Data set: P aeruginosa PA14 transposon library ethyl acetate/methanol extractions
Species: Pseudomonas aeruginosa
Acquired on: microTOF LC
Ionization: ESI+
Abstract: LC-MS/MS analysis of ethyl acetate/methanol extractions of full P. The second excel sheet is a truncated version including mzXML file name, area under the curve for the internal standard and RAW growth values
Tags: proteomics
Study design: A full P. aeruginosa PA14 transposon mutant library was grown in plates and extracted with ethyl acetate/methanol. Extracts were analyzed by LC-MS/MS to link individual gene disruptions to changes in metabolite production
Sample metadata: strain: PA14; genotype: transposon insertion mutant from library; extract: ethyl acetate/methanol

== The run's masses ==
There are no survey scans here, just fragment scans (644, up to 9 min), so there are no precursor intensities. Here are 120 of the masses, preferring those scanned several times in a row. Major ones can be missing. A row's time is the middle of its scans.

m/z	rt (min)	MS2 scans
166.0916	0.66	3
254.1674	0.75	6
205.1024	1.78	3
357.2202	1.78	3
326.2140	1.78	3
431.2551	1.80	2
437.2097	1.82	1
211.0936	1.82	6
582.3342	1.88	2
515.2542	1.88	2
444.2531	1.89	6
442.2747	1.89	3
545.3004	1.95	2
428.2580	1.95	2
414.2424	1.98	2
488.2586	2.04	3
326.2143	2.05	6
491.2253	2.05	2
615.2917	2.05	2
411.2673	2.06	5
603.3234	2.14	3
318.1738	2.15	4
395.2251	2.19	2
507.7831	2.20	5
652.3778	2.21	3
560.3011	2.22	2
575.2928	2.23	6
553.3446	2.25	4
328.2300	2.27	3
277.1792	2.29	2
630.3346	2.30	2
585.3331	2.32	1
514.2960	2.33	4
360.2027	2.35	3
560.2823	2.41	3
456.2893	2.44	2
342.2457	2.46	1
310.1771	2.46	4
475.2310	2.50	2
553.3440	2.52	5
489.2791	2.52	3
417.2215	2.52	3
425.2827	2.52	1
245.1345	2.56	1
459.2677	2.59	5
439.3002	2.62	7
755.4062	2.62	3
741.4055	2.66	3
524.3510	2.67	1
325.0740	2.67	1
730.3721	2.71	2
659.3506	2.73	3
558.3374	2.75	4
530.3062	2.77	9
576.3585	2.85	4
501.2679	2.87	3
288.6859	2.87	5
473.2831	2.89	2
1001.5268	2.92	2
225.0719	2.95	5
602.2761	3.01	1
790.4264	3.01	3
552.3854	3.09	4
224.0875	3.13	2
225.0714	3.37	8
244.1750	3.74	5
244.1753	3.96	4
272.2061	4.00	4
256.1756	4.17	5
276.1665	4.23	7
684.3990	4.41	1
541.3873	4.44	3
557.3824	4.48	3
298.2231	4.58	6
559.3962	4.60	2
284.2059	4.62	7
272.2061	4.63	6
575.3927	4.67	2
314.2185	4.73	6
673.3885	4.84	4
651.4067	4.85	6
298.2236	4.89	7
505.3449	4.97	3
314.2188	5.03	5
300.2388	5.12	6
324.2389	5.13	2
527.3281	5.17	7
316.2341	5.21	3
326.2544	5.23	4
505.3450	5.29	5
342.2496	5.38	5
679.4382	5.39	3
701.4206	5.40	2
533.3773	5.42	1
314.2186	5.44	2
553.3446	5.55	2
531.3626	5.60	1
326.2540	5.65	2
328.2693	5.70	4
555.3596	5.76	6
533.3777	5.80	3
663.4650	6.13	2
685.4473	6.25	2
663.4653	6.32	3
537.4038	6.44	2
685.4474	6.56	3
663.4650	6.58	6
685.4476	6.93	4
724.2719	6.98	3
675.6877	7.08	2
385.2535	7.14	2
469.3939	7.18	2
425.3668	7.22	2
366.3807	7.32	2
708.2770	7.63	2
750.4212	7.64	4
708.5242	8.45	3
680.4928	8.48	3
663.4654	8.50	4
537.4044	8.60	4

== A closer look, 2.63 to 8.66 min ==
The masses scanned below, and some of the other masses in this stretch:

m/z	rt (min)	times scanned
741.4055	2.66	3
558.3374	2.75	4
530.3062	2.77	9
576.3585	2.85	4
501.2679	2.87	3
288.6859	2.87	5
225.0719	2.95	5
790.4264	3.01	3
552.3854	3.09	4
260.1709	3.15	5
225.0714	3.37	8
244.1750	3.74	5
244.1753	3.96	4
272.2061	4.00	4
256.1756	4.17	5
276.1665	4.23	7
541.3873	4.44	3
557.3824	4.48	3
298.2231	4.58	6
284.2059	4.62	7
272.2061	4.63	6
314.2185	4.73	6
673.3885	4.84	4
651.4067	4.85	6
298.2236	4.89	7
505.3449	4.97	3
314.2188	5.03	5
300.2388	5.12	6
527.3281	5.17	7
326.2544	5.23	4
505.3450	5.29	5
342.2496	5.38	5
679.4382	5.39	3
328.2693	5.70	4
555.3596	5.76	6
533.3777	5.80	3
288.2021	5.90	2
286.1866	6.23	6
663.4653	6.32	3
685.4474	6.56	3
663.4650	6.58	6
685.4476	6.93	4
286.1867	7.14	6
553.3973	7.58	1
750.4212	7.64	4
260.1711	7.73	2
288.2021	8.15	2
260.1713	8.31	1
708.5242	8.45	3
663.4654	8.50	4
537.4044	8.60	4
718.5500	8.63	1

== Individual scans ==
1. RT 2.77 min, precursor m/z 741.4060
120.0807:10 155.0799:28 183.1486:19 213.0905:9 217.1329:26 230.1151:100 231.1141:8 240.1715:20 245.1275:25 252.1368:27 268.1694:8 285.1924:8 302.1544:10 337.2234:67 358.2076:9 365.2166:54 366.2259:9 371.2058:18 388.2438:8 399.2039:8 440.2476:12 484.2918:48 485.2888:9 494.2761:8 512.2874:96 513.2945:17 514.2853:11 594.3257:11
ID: [M+H]+ of C36H52N8O9; a weak lead is CCC(C)C(NC(=O)C1CCCN1C(=O)CNC(=O)C1CCCN1C(=O)C(N)Cc1ccccc1)C(=O)N1CCCC1C(=O)NC(CC(N)=O)C(=O)O or something close to it. Estimated probability 0.63.
Assigned peaks: 285.1924 C13H25N4O3+ | 268.1694 C18H22NO+ | 240.1715 C12H22N3O2+ | 217.1329 C13H17N2O+ | 183.1486 C10H19N2O+ | 120.0807 C8H10N+

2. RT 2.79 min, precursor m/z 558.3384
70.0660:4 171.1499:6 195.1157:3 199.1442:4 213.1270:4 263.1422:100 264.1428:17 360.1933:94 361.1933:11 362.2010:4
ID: Best ion formula, uncertain: C28H44N7O5+. Another ion of the same compound would help confirm this. Estimated probability 0.75.
Assigned peaks: 360.1933 C19H26N3O4+ | 263.1422 C19H19O+ | 213.1270 C15H17O+ | 199.1442 C10H19N2O2+ | 171.1499 C9H19N2O+ | 70.0660 C4H8N+

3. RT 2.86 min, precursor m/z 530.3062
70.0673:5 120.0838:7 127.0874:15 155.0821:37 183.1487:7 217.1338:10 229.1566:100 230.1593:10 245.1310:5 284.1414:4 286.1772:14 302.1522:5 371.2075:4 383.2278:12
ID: [M+H]+ of C27H39N5O6; a weak lead is CCC(C)C(NC(=O)C1CCCN1C(=O)CNC(=O)C1CCCN1C(=O)C(N)Cc1ccccc1)C(=O)O or something close to it. Estimated probability 0.52. Class: Polypeptides.
Assigned peaks: 383.2278 C18H31N4O5+ | 302.1522 C16H20N3O3+ | 217.1338 C13H17N2O+ | 183.1487 C10H19N2O+ | 155.0821 C7H11N2O2+ | 127.0874 C6H11N2O+
Structure candidates for C27H39N5O6 [M+H]+, most likely first: 36% CCC(C)C(NC(=O)C1CCCN1C(=O)CNC(=O)C1CCCN1C(=O)C(N)Cc1ccccc1)C(=O)O | 8% CC(C)CC(NC(=O)C1CCCN1C(=O)CNC(=O)C1CCCN1C(=O)C(N)Cc1ccccc1)C(=O)O (in silico) | 4% CCC(C)C(NC(=O)C1CCCN1C(=O)C(Cc1ccccc1)NC(=O)C1CCCN1C(=O)CN)C(=O)O | 52% other

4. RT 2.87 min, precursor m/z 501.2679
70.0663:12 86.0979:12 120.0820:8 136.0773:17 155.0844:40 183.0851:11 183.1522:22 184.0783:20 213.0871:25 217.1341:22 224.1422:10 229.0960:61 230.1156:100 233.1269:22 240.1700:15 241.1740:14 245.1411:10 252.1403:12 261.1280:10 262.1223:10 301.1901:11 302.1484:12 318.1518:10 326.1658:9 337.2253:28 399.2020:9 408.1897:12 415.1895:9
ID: Best ion formula, uncertain: C21H37N6O8+. The call may need more than this one scan. Estimated probability 0.68.
Assigned peaks: 415.1895 C16H27N6O7+ (loss of C5H10O) | 408.1897 C18H26N5O6+ | 326.1658 C10H24N5O7+ | 318.1518 C14H24NO7+ | 302.1484 C11H20N5O5+ | 262.1223 C18H16NO+ | 252.1403 C17H18NO+ | 240.1700 C12H22N3O2+ | 229.0960 C13H13N2O2+ | 224.1422 C16H18N+ | 217.1341 C13H17N2O+ | 155.0844 C12H11+ | 136.0773 C8H10NO+ | 120.0820 C8H10N+ | 86.0979 C5H12N+ | 70.0663 C4H8N+

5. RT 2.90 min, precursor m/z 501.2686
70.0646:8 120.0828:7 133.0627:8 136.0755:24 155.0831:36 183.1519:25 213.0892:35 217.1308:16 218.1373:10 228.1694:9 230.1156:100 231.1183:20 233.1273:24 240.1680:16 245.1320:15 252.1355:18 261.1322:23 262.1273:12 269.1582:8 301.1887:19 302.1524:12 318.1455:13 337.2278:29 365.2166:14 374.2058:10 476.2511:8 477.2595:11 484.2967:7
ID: Best ion formula, uncertain: C21H37N6O8+. The call may need more than this one scan. Estimated probability 0.66.
Assigned peaks: 233.1273 C13H17N2O2+ | 228.1694 C11H22N3O2+ | 155.0831 C7H11N2O2+ | 136.0755 C8H10NO+ | 70.0646 C4H8N+

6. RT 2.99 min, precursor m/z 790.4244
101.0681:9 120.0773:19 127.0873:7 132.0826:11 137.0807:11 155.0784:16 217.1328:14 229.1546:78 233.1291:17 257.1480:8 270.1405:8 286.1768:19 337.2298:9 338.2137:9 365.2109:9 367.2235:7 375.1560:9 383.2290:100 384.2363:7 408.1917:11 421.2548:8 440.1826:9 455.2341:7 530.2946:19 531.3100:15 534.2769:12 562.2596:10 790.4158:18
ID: Best ion formula, uncertain: C41H56N7O9+. This scan alone may not settle the call. Estimated probability 0.65.
Assigned peaks: 790.4158 precursor | 270.1405 C7H20N5O6+ | 233.1291 C13H17N2O2+ | 229.1546 C11H21N2O3+ | 217.1328 C13H17N2O+ | 132.0826 C9H10N+ | 127.0873 C6H11N2O+ | 120.0773 C3H10N3O2+
Structure candidates for C41H55N7O9 [M+H]+, most likely first: 36% CCC(C)C(NC(=O)C1CCCN1C(=O)CNC(=O)C1CCCN1C(=O)C(Cc1ccccc1)NC(=O)C1CCCN1C(=O)C(N)Cc1ccc(O)cc1)C(=O)O | 64% other

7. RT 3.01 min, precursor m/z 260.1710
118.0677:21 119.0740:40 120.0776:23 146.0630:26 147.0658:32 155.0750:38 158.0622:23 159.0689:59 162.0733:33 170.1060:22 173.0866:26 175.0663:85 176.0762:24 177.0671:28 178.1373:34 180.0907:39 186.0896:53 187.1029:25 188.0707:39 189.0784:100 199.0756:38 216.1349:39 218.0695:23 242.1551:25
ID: Probably not a sample metabolite as such: calcium adduct ion, CaC15H26N+. This scan alone may not settle the call. Estimated probability 0.67.

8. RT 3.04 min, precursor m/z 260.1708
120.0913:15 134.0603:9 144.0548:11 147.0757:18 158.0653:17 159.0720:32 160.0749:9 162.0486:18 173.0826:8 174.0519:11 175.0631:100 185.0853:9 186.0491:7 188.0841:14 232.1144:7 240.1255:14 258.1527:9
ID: Probably not a sample metabolite as such: calcium adduct ion, CaC15H26N+. This scan alone may not settle the call. Estimated probability 0.65.

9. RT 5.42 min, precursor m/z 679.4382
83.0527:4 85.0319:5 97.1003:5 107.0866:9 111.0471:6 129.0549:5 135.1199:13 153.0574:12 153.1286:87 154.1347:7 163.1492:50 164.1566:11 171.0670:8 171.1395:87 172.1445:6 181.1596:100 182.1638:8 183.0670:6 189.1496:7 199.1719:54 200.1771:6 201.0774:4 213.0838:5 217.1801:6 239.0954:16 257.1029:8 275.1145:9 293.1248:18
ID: [M+H]+ of C34H62O13; a weak lead is CCCCCCCCCC(CC(=O)O)OC(=O)CC(CCCCCCC)OC1OC(C)C(O)C(O)C1OC1OC(C)C(O)C(O)C1O or something close to it. Estimated probability 0.52. Class: Fatty Acyls.
Assigned peaks: 293.1248 C12H21O8+ | 275.1145 C12H19O7+ | 257.1029 C12H17O6+ | 217.1801 C12H25O3+ | 201.0774 C9H13O5+ | 189.1496 C10H21O3+ | 183.0670 C9H11O4+ | 181.1596 C12H21O+ | 171.1395 C10H19O2+ | 171.0670 C8H11O4+ | 163.1492 C12H19+ | 153.1286 C10H17O+ | 129.0549 C6H9O3+ | 107.0866 C8H11+ | 97.1003 C7H13+
Structure candidates for C34H62O13 [M+H]+, most likely first: 16% CCCCCCCCCC(CC(=O)O)OC(=O)CC(CCCCCCC)OC1OC(C)C(O)C(O)C1OC1OC(C)C(O)C(O)C1O | 14% CCCCCCCCCC(CC(=O)OC(CCCCCCC)CC(=O)O)OC1OC(C)C(O)C(O)C1OC1OC(C)C(O)C(O)C1O | 4% CCCCCCCCCC(CC(=O)O)OC(=O)CC(CCCCCCC)OC1OC(C)C(O)C(OC2OC(C)C(O)C(O)C2O)C1O | 66% other

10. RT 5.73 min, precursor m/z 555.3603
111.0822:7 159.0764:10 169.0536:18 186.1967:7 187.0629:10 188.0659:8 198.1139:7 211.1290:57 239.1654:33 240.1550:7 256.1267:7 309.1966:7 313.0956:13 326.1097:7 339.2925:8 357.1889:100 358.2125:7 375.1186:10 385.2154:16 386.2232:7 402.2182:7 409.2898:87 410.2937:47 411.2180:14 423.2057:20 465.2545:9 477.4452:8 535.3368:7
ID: [M+Na]+ of C28H52O9; a weak lead is CCCCCCCCCC(CC(=O)O)OC(=O)CC(CCCCCCC)OC1OC(C)C(O)C(O)C1O or something close to it. Estimated probability 0.51.
Assigned peaks: 409.2898 C22H42NaO5+ | 385.2154 C18H34NaO7+ | 339.2925 C21H39O3+ | 239.1654 C14H23O3+ | 211.1290 C10H20NaO3+ | 159.0764 C9H12NaO+ | 111.0822 C7H11O+
Structure candidates for C28H52O9 [M+Na]+, most likely first: 41% CCCCCCCCCC(CC(=O)O)OC(=O)CC(CCCCCCC)OC1OC(C)C(O)C(O)C1O | 14% CCCCCCCCCC(CC(=O)OC(CCCCCCC)CC(=O)O)OC1OC(C)C(O)C(O)C1O | 45% other

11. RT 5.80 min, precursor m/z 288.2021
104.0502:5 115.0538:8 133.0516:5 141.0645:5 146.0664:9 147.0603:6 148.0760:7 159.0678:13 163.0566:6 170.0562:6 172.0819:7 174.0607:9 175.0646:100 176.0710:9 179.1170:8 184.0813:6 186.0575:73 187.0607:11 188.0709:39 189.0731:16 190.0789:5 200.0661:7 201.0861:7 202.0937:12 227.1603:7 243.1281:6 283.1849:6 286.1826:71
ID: Probably not a sample metabolite as such: magnesium adduct ion, MgC14H29N2ONa+. Estimated probability 0.58.

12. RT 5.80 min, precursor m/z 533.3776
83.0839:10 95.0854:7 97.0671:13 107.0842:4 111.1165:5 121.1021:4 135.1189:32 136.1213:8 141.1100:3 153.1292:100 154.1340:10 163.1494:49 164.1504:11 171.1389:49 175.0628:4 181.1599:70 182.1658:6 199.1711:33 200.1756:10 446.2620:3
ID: Appears at about the same time as scan 10, and the two masses fit one molecule, C28H52O9, as [M+Na]+ there and [M+H]+ here. Without that clue: [M+H]+ of C28H52O9; a weak lead is CCCCCCCCCC(CC(=O)OC(CCCCCCC)CC(=O)O)OC1OC(C)C(O)C(O)C1O or something close to it. Estimated probability 0.52. Class: Fatty Acyls.
Assigned peaks: 199.1711 C12H23O2+ | 181.1599 C12H21O+ | 171.1389 C10H19O2+ | 163.1494 C12H19+ | 153.1292 C10H17O+ | 121.1021 C9H13+ | 111.1165 C8H15+ | 107.0842 C8H11+ | 95.0854 C7H11+ | 83.0839 C6H11+
Structure candidates for C28H52O9 [M+H]+, most likely first: 26% CCCCCCCCCC(CC(=O)OC(CCCCCCC)CC(=O)O)OC1OC(C)C(O)C(O)C1O | 18% CCCCCCCCCC(CC(=O)O)OC(=O)CC(CCCCCCC)OC1OC(C)C(O)C(O)C1O | 56% other

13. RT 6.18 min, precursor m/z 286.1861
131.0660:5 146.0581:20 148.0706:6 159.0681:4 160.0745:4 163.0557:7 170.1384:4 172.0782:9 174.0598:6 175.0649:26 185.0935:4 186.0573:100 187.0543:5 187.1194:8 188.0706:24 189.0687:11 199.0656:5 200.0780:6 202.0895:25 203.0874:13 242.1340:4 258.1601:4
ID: Probably not a sample metabolite as such: calcium adduct ion, CaC17H28N+. Estimated probability 0.81.

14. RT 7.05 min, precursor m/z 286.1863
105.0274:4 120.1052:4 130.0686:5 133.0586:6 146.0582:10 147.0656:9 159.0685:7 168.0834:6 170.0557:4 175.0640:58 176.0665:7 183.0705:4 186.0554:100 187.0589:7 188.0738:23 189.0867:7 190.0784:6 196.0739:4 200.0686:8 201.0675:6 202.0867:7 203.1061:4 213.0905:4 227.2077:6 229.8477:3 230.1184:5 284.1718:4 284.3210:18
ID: Probably not a sample metabolite as such: calcium adduct ion, CaC15H29NNa+. Estimated probability 0.79.

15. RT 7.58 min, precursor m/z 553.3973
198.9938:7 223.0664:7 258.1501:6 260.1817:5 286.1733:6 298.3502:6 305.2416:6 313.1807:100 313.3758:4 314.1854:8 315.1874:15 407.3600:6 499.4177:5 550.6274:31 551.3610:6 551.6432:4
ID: Best ion formula, uncertain: C30H58NaO5S+. This scan alone may not settle the call. Estimated probability 0.59.
Assigned peaks: 305.2416 C18H34NaO2+
Structure candidates for C30H58O5S [M+Na]+, most likely first: 20% Didodecyl 3,3'-sulphinylbispropionate, CCCCCCCCCCCCOC(=O)CC[S+]([O-])CCC(=O)OCCCCCCCCCCCC | 80% other

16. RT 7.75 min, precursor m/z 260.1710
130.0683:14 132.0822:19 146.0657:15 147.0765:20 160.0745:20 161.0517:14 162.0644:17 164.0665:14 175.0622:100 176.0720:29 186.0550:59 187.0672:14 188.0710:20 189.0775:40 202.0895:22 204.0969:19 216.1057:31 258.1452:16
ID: Probably not a sample metabolite as such: calcium adduct ion, CaC15H26N+. This scan alone may not settle the call. Estimated probability 0.70.

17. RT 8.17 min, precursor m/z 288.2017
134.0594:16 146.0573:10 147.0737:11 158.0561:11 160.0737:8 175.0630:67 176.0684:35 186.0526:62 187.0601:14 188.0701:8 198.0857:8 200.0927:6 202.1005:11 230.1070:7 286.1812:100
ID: Probably not a sample metabolite as such: calcium adduct ion, CaC17H30N+. Estimated probability 0.56.

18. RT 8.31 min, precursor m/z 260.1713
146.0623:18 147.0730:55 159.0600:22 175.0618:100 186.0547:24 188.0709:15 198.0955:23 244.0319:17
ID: Probably not a sample metabolite as such: calcium adduct ion, CaC15H26N+. This scan alone may not settle the call. Estimated probability 0.68.

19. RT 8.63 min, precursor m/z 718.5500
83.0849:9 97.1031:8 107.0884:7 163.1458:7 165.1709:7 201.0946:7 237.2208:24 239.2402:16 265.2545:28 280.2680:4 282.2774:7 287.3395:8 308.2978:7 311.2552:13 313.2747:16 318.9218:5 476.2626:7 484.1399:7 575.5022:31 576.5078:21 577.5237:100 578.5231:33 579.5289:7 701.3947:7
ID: Likely the lipid PE 34:1 (C39H76NO8P, [M+H]+). Estimated probability 0.72.
Assigned peaks: 578.5231 C33H73NO4P+ | 577.5237 C37H69O4+ | 576.5078 C33H71NO4P+ | 575.5022 C37H67O4+ | 313.2747 C19H37O3+ | 311.2552 C19H35O3+ | 308.2978 C20H38NO+ | 282.2774 C18H36NO+ | 265.2545 C18H33O+ | 237.2208 C16H29O+ | 83.0849 C6H11+

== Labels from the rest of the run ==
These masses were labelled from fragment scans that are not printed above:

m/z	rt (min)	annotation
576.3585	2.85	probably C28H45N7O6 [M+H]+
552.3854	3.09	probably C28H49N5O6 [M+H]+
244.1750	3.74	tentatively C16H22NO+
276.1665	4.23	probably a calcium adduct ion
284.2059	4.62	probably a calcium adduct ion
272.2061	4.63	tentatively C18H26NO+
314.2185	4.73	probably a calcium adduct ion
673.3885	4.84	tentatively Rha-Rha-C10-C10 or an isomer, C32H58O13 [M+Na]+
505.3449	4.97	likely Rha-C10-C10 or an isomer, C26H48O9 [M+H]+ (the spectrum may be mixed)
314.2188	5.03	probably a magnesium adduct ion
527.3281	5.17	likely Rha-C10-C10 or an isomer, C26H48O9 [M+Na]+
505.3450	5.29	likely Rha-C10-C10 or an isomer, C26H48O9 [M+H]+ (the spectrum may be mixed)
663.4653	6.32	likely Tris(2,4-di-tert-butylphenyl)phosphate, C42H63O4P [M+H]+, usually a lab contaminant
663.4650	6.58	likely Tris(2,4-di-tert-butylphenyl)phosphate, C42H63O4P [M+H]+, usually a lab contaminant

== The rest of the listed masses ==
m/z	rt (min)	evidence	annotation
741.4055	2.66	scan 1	tentatively CCC(C)C(NC(=O)C1CCCN1C(=O)CNC(=O)C1CCCN1C(=O)C(N)Cc1ccccc1)C(=O)N1CCCC1C(=O)NC(CC(N)=O)C(=O)O or an isomer, C36H52N8O9 [M+H]+
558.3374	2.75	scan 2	tentatively C28H44N7O5+
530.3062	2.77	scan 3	tentatively CCC(C)C(NC(=O)C1CCCN1C(=O)CNC(=O)C1CCCN1C(=O)C(N)Cc1ccccc1)C(=O)O or an isomer, C27H39N5O6 [M+H]+
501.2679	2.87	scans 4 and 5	tentatively C21H37N6O8+
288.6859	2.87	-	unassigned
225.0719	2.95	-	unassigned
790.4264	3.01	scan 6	tentatively C41H56N7O9+
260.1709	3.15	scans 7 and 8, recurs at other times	probably a calcium adduct ion (perhaps background, or a peak's tail)
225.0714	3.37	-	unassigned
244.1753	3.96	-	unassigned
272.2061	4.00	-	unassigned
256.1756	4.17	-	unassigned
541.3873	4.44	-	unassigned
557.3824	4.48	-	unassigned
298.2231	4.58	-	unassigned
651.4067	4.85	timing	probably [M+H]+ of the molecule that gives 673.3885 (tentatively Rha-Rha-C10-C10 or an isomer)
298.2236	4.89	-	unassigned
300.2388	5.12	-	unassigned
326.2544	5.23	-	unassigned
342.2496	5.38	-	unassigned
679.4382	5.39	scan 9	tentatively CCCCCCCCCC(CC(=O)O)OC(=O)CC(CCCCCCC)OC1OC(C)C(O)C(O)C1OC1OC(C)C(O)C(O)C1O or an isomer, C34H62O13 [M+H]+
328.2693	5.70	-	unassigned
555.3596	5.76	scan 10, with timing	tentatively CCCCCCCCCC(CC(=O)O)OC(=O)CC(CCCCCCC)OC1OC(C)C(O)C(O)C1O or an isomer, C28H52O9 [M+Na]+, though it may just be [M+Na]+ of the molecule that gives 533.3777 (C28H52O9)
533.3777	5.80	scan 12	tentatively CCCCCCCCCC(CC(=O)OC(CCCCCCC)CC(=O)O)OC1OC(C)C(O)C(O)C1O or an isomer, C28H52O9 [M+H]+
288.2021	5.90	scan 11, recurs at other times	probably a magnesium adduct ion (perhaps background, or a peak's tail)
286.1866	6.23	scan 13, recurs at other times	probably a calcium adduct ion (perhaps background, or a peak's tail)
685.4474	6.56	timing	probably [M+Na]+ of the molecule that gives 663.4650 (likely Tris(2,4-di-tert-butylphenyl)phosphate), usually a lab contaminant
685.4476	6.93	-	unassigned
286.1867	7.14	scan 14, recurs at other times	probably a calcium adduct ion (perhaps background, or a peak's tail)
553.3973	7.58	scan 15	tentatively C30H58NaO5S+
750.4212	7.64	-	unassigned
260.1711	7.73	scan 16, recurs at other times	probably a calcium adduct ion (perhaps background, or a peak's tail)
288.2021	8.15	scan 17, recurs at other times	probably a calcium adduct ion (perhaps background, or a peak's tail)
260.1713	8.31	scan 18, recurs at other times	probably a calcium adduct ion (perhaps background, or a peak's tail)
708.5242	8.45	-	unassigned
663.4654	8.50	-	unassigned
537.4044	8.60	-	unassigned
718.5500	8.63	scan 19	likely PE 34:1, C39H76NO8P [M+H]+

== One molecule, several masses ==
- At 4.84 min, 2 masses probably come from one molecule, tentatively Rha-Rha-C10-C10 or an isomer (C32H58O13): 673.3885 [M+Na]+ and 651.4067 [M+H]+.
- At 6.58 min, 2 masses probably come from one molecule, likely Tris(2,4-di-tert-butylphenyl)phosphate (C42H63O4P), usually a lab contaminant: 663.4650 [M+H]+ and 685.4474 [M+Na]+.